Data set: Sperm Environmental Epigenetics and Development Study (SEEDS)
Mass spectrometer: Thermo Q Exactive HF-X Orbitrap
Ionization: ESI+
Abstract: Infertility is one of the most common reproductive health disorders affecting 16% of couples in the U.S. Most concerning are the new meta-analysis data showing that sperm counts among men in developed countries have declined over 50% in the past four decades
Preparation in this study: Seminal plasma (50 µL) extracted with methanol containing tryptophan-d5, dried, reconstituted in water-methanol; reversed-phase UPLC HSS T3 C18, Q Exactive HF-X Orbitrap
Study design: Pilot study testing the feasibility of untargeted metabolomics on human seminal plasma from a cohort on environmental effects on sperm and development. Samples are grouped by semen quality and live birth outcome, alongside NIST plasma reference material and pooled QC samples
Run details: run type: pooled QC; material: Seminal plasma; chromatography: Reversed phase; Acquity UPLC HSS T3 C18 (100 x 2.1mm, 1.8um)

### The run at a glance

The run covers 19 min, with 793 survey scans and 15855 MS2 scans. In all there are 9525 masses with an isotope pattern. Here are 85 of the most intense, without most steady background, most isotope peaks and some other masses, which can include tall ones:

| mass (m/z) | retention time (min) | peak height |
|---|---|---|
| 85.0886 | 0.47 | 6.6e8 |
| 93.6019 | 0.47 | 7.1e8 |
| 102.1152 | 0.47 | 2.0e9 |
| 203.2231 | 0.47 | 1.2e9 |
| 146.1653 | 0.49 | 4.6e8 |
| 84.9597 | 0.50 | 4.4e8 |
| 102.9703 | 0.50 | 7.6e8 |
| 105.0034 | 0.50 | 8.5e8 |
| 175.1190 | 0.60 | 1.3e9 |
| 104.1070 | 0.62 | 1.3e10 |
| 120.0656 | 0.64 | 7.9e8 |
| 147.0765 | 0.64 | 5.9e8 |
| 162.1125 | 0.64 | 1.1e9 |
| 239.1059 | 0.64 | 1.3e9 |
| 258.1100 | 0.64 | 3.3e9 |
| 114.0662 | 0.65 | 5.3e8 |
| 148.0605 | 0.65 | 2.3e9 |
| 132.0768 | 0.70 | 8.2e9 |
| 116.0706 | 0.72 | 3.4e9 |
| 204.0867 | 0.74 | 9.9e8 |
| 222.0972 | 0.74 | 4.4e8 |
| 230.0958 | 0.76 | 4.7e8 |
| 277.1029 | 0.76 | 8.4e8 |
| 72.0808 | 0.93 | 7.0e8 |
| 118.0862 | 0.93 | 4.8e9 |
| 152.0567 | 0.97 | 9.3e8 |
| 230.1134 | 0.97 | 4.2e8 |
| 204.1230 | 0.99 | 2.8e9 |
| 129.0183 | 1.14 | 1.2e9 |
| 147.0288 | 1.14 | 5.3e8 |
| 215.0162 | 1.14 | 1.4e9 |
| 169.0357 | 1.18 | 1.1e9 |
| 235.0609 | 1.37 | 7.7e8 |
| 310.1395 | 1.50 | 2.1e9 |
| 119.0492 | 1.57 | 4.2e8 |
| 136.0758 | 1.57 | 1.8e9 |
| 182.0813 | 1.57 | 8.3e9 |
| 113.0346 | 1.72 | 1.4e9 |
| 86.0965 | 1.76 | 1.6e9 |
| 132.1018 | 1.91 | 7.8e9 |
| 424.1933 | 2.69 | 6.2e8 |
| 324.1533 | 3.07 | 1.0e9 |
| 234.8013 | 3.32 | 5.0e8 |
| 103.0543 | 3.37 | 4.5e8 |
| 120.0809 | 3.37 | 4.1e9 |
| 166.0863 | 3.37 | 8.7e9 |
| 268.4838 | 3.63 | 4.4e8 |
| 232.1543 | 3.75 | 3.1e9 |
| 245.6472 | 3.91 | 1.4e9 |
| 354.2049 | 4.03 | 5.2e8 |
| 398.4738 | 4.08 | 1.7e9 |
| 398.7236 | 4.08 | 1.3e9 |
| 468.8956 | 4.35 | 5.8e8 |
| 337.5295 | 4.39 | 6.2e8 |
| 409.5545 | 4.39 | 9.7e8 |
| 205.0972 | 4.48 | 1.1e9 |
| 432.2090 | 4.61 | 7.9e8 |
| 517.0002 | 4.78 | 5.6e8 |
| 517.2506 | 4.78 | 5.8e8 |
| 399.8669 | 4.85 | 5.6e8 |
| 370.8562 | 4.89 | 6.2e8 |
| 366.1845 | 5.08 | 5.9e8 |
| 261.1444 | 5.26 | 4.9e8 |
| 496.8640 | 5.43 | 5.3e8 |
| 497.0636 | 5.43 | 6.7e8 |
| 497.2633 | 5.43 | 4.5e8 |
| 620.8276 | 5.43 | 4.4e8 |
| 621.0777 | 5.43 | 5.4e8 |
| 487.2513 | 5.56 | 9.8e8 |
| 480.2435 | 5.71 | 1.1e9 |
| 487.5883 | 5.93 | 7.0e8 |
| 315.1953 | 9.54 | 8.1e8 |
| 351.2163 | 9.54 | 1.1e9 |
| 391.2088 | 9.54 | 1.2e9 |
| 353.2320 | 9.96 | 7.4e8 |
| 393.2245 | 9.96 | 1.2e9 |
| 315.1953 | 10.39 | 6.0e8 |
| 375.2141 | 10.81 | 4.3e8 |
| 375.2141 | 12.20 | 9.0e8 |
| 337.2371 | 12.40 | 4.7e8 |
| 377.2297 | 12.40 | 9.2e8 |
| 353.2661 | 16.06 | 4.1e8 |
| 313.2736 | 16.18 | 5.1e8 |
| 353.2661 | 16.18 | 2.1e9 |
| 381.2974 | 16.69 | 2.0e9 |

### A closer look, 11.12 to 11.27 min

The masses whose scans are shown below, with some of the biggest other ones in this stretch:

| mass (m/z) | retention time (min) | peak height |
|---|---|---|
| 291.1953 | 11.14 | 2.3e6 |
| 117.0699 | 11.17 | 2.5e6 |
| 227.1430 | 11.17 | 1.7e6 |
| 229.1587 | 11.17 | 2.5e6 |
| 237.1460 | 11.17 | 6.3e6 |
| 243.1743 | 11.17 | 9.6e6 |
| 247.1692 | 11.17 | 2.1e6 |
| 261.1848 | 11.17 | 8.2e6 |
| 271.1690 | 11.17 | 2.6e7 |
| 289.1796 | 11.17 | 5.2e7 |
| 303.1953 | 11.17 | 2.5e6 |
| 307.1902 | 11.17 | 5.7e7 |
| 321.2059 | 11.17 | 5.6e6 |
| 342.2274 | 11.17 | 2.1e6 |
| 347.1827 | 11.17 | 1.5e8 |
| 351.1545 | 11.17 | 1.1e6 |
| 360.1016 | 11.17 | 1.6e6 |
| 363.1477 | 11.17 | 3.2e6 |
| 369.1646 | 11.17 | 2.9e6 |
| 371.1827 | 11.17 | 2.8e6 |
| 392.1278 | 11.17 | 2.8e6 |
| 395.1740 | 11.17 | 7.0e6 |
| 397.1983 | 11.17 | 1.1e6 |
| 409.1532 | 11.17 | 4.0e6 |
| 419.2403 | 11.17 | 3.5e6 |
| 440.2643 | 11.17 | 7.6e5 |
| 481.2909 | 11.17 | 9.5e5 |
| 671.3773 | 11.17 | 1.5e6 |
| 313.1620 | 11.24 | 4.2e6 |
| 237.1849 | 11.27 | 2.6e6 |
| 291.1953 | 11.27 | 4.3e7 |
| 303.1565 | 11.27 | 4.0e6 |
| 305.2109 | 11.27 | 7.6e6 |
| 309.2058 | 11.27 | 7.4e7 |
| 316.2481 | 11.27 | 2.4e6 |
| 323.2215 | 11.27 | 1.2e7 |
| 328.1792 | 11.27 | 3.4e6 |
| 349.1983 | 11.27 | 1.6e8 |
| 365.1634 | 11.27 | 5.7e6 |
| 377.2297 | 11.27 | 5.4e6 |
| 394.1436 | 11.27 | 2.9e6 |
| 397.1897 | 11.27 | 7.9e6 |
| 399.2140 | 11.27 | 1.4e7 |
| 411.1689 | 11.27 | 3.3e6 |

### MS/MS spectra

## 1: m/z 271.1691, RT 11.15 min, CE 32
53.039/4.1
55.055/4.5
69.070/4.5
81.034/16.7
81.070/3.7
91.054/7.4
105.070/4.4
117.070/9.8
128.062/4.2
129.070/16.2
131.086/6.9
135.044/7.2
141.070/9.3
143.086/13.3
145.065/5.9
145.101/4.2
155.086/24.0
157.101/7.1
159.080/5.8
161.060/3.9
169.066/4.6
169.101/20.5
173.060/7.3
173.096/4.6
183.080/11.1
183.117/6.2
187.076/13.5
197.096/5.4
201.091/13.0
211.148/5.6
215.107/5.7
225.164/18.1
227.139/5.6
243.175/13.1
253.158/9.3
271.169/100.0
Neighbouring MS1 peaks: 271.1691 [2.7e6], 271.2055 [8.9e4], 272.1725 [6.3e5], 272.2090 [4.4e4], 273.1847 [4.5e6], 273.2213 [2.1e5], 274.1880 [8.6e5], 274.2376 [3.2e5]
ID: Assigned product ions: 225.164 C17H21+, 169.101 C13H13+, 155.086 C12H11+. Composition C18H23O2+; not identified further. May be an in-source fragment. (p = 0.99)

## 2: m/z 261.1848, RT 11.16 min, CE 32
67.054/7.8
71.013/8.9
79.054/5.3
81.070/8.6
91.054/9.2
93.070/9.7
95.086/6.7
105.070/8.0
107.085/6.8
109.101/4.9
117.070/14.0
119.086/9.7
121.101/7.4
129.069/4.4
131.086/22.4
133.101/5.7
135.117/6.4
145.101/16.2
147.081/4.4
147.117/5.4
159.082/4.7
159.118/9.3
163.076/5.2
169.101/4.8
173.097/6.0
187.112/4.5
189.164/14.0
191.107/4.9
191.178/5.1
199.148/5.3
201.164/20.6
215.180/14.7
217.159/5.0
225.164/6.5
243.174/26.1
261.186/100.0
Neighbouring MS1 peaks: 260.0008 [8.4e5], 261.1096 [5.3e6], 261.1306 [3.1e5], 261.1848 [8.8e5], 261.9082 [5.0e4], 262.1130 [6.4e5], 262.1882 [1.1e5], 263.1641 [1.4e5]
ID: Losses from the precursor: H2O to 243.174, CH2O2 to 215.180, C2H4O2 to 201.164. A weak lead: FA 17:4;O, C17H26O3, [M+H-H2O]+. (p = 0.51) The spectrum may be mixed.

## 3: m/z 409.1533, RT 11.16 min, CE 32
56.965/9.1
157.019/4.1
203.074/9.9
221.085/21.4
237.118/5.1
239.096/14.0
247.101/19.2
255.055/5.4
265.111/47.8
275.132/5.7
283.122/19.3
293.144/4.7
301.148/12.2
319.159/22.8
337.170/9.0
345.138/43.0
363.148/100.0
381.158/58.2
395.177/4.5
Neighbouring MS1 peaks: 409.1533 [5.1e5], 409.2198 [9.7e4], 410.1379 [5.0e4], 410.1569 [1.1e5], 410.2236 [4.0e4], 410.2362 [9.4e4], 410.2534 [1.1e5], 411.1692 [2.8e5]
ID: Losses from the precursor: CO to 381.158, CH2O2 to 363.148, CH2O2 + H2O to 345.138, C6H10O5 to 247.101. Tentative formulas, best first: C18H25N4O5S+, score 0.12.

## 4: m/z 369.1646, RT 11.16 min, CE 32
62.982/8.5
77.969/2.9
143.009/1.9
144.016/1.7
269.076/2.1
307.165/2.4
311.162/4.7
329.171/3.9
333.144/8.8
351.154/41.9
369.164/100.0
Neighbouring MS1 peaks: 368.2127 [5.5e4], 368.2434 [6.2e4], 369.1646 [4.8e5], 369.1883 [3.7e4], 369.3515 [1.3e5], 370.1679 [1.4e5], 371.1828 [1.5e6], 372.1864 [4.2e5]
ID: Losses from the precursor: H2O to 351.154, 2 H2O to 333.144.

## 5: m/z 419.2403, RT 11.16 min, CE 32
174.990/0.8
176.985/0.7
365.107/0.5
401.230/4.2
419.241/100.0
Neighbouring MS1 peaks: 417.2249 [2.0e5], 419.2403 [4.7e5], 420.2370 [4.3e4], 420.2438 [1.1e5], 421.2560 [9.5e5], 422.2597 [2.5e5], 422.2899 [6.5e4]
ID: Likely formula C22H36O6 ([M+Na]+, ion C22H36NaO6+). (p = 0.96). Class: Fatty Acyls.
Candidates for C22H36O6 [M+Na]+, with the chance of each: 16,16-dimethyl-6-keto Prostaglandin E1, CCCCC(C)(C)C(O)C=CC1C(O)CC(=O)C1CC(=O)CCCCC(=O)O (0.13); CC(O)CCC(C)(C)C(O)C=CC1C(O)CC(=O)C1CC=CCCCC(=O)O (0.06); COCCCCC(C)C(O)C=CC1C(O)CC(=O)C1CC=CCCCC(=O)O (0.05); something else (0.76)

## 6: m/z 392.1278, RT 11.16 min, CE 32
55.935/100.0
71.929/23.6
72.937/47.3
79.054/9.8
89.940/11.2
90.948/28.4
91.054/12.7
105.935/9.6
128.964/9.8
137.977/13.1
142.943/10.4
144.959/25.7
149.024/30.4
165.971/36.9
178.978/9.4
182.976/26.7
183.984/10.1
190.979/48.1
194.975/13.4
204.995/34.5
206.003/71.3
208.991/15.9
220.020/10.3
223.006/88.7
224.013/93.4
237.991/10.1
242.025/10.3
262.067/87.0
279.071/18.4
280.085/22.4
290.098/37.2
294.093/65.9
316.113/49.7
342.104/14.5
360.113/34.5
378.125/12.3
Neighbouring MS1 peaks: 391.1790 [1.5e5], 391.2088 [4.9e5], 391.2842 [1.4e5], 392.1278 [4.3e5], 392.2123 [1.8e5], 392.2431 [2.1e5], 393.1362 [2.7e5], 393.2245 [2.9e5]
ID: Fragments with one fitting formula: 91.054 C7H7+, 79.054 C6H7+. The spectrum may be mixed.

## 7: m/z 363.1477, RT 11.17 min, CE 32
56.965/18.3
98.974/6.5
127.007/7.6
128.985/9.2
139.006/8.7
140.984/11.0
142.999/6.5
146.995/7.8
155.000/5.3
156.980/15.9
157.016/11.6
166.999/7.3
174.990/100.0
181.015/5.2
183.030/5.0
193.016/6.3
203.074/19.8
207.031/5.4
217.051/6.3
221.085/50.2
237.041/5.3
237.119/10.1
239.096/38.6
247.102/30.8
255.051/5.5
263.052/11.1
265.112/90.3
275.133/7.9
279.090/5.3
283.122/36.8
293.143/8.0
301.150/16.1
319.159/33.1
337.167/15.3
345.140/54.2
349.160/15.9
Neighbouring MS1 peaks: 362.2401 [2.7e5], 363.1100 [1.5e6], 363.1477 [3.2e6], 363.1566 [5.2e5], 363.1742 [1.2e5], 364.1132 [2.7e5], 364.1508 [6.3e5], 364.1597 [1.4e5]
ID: Likely calcium adduct ion: CaC15H30NO4Cl+. (p = 0.68)

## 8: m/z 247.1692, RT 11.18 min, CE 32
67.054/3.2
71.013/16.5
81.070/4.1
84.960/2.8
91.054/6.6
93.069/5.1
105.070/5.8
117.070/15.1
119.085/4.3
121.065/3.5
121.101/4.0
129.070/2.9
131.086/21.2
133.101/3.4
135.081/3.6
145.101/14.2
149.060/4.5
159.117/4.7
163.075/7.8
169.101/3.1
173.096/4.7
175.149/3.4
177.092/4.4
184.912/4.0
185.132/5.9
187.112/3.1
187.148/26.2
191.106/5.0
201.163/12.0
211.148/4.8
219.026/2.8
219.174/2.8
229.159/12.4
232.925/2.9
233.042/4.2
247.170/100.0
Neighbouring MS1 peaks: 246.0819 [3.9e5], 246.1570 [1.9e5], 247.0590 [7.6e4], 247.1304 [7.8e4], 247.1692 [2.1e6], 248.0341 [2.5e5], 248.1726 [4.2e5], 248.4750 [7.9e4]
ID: Composition C16H23O2+; not identified further. (p = 1.00)

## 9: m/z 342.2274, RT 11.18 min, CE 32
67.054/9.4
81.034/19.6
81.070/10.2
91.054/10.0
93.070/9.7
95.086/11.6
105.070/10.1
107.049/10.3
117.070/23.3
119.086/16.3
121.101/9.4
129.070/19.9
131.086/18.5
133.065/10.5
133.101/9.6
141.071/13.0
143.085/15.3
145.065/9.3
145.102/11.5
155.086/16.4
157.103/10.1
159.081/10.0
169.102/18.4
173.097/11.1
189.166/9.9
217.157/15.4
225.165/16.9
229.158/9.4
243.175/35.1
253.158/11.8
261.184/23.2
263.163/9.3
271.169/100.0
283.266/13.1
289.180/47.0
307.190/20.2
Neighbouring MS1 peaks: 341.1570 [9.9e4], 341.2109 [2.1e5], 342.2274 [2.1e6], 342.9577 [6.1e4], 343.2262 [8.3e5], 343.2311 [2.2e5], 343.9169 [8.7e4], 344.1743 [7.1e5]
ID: Losses from the precursor: H2O + NH3 to 307.190. [M+NH4]+ of C18H28O5; a weak lead is 2,3-dinor-prostaglandin E2, CCCCCC(O)C=CC1C(O)CC(=O)C1CC=CCC(=O)O or something close to it. (p = 0.50).
Candidates for C18H28O5 [M+NH4]+, with the chance of each: 2,3-dinor-prostaglandin E2, CCCCCC(O)C=CC1C(O)CC(=O)C1CC=CCC(=O)O (0.24); something else (0.76)

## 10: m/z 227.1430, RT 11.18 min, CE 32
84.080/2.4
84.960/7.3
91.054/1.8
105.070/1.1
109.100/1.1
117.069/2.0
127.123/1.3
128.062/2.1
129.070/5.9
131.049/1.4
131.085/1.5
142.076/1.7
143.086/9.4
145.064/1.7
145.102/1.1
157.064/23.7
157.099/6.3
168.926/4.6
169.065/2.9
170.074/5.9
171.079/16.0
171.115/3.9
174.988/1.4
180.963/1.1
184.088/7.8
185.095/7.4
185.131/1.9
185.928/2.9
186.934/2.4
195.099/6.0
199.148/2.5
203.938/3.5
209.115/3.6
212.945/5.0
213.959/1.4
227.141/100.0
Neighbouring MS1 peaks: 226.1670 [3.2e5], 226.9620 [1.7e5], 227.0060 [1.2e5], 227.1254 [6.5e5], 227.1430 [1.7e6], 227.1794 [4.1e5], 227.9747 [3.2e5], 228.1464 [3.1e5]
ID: Losses from the precursor: CO to 199.148, C4H8 to 171.079. Fragments with one fitting formula: 143.086 C11H11+, 129.070 C10H9+, 117.069 C9H9+.

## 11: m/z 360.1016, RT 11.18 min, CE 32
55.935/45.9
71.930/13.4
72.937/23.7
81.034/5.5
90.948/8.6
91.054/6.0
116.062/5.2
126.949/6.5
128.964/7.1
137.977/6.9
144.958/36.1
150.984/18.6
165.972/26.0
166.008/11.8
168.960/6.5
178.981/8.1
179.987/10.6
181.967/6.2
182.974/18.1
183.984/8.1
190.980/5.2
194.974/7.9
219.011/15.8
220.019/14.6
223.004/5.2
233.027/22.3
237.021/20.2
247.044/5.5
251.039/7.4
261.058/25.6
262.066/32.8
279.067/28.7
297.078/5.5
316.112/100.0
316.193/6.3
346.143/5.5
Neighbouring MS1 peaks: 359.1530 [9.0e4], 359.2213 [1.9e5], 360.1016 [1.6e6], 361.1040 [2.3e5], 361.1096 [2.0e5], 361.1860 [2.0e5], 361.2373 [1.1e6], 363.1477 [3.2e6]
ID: Likely iron adduct ion: FeC18H24O4+. (p = 0.90)

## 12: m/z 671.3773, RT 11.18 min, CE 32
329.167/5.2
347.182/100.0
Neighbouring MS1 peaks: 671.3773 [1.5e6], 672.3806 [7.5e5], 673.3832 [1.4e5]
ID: Comes out with scan 9, and together they fit one molecule, C18H28O5, as [M+NH4]+ there and [2M+Na]+ here. That would make the ion C36H56NaO10+.

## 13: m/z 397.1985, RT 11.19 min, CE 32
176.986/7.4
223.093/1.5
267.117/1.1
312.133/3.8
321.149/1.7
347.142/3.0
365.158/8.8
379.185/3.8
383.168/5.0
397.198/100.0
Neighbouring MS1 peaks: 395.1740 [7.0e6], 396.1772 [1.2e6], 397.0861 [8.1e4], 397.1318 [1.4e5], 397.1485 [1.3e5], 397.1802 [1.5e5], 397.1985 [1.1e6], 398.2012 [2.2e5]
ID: Likely formula C22H30O5 ([M+Na]+, ion C22H30NaO5+).

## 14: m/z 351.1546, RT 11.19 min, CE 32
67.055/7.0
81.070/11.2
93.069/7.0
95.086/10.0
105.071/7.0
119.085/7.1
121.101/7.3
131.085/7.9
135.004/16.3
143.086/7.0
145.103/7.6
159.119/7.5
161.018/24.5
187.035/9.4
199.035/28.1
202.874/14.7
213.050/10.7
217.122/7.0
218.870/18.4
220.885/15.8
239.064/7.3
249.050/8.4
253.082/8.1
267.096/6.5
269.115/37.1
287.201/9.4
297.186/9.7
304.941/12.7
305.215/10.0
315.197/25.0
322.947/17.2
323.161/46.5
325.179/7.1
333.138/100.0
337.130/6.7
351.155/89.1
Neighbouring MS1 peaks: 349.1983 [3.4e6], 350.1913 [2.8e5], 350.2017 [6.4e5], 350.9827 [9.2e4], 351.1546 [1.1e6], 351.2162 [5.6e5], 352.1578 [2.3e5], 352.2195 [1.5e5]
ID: Losses from the precursor: CO to 323.161. Fragments with one fitting formula: 131.085 C10H11+, 121.101 C9H13+, 119.085 C9H11+, 95.086 C7H11+, 81.070 C6H9+.

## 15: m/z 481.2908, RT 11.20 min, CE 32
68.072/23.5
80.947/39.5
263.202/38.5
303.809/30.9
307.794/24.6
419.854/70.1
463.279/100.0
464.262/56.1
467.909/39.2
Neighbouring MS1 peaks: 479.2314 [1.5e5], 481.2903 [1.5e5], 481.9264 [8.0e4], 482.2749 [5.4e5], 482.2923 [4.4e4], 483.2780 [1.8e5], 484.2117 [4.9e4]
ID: Best ion formula, uncertain: C25H41N2O7+. This scan alone may not settle the call.

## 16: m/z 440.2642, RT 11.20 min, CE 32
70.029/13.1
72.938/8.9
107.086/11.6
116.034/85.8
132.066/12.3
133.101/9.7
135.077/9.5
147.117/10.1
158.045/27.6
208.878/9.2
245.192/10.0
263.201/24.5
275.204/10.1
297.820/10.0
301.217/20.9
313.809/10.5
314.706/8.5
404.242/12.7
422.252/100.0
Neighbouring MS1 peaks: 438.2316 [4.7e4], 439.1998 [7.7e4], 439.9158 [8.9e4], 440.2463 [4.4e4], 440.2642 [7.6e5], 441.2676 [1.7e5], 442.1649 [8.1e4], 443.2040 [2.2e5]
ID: Losses from the precursor: 2 H2O to 404.242. Best ion formula, uncertain: C23H38NO7+. (p = 0.86)

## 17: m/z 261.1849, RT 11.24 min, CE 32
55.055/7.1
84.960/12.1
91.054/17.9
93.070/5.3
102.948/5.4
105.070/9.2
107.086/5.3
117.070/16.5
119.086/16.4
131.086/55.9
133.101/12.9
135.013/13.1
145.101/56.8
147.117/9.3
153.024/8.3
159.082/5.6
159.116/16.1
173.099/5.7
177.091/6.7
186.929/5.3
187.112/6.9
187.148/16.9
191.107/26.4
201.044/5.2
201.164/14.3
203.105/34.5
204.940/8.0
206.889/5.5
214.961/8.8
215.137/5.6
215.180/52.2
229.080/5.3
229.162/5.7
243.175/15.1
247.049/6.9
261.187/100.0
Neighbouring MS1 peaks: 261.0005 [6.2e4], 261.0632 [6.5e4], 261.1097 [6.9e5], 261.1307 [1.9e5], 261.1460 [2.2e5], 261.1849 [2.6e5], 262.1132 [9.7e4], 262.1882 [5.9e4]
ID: Fragments: 215.180 C16H23+, 191.107 C12H15O2+, 187.148 C14H19+, 145.101 C11H13+, 131.086 C10H11+, 91.054 C7H7+. Composition C17H25O2+; not identified further. (p = 0.99)

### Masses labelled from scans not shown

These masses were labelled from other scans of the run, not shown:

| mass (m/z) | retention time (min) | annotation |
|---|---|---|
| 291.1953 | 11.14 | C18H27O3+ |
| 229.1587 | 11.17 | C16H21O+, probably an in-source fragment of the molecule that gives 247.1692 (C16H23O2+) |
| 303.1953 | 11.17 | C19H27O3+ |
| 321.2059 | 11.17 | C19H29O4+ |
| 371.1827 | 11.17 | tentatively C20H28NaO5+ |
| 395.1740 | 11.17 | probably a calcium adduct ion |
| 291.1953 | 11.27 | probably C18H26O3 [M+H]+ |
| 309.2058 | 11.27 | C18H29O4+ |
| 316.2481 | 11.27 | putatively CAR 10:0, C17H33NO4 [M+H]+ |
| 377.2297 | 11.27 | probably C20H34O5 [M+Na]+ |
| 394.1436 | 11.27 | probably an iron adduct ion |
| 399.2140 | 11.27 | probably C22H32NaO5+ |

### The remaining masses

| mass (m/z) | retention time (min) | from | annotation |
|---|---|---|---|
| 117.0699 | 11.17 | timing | probably an in-source fragment of the molecule that gives 342.2274 (tentatively 2,3-dinor-prostaglandin E2 or an isomer) |
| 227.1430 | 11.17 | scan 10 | unknown |
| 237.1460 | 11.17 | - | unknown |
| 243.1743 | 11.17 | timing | probably [M+H-2H2O]+ of the molecule that gives 261.1848 (tentatively FA 17:4;O) |
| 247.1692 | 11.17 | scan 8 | C16H23O2+ |
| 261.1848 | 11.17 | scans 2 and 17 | tentatively FA 17:4;O, C17H26O3 [M+H-H2O]+ (the spectrum may be mixed) |
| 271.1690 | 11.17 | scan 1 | C18H23O2+ |
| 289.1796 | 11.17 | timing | probably [M+H-2H2O]+ of the molecule that gives 342.2274 (tentatively 2,3-dinor-prostaglandin E2 or an isomer) |
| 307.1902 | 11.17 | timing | probably [M+H-H2O]+ of the molecule that gives 342.2274 (tentatively 2,3-dinor-prostaglandin E2 or an isomer) |
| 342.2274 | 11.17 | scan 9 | tentatively 2,3-dinor-prostaglandin E2 or an isomer, C18H28O5 [M+NH4]+ |
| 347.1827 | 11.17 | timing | probably [M+Na]+ of the molecule that gives 342.2274 (tentatively 2,3-dinor-prostaglandin E2 or an isomer) |
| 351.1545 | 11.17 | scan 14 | unknown |
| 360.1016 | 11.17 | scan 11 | probably an iron adduct ion |
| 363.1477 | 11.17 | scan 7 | probably a calcium adduct ion |
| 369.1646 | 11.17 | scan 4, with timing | probably [M+2Na-H]+ of the molecule that gives 342.2274 (tentatively 2,3-dinor-prostaglandin E2 or an isomer) |
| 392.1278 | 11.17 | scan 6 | unknown |
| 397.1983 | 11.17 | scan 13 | probably C22H30O5 [M+Na]+ |
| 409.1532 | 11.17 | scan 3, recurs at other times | unknown (perhaps background, or a peak's tail) |
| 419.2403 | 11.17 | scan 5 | probably C22H36O6 [M+Na]+ |
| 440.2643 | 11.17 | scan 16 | tentatively C23H38NO7+ |
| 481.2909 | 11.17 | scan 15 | tentatively C25H41N2O7+ |
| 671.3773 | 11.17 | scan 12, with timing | probably [2M+Na]+ of the molecule that gives 342.2274 (tentatively 2,3-dinor-prostaglandin E2 or an isomer) |
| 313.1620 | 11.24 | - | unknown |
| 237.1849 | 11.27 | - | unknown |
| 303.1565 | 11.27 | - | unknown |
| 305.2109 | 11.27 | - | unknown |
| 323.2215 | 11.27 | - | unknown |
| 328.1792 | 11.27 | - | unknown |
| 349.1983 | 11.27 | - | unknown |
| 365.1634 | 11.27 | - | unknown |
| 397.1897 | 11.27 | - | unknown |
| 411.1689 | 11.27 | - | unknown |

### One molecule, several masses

- At 11.17 min, 7 masses probably come from one molecule, tentatively 2,3-dinor-prostaglandin E2 or an isomer (C18H28O5): 342.2274 [M+NH4]+, 347.1827 [M+Na]+, 307.1902 [M+H-H2O]+, 289.1796 [M+H-2H2O]+, 369.1646 [M+2Na-H]+, 671.3773 [2M+Na]+ and 117.0699 fragment.
- At 11.17 min, 2 masses probably come from one molecule, tentatively FA 17:4;O (C17H26O3): 261.1848 [M+H-H2O]+ and 243.1743 [M+H-2H2O]+.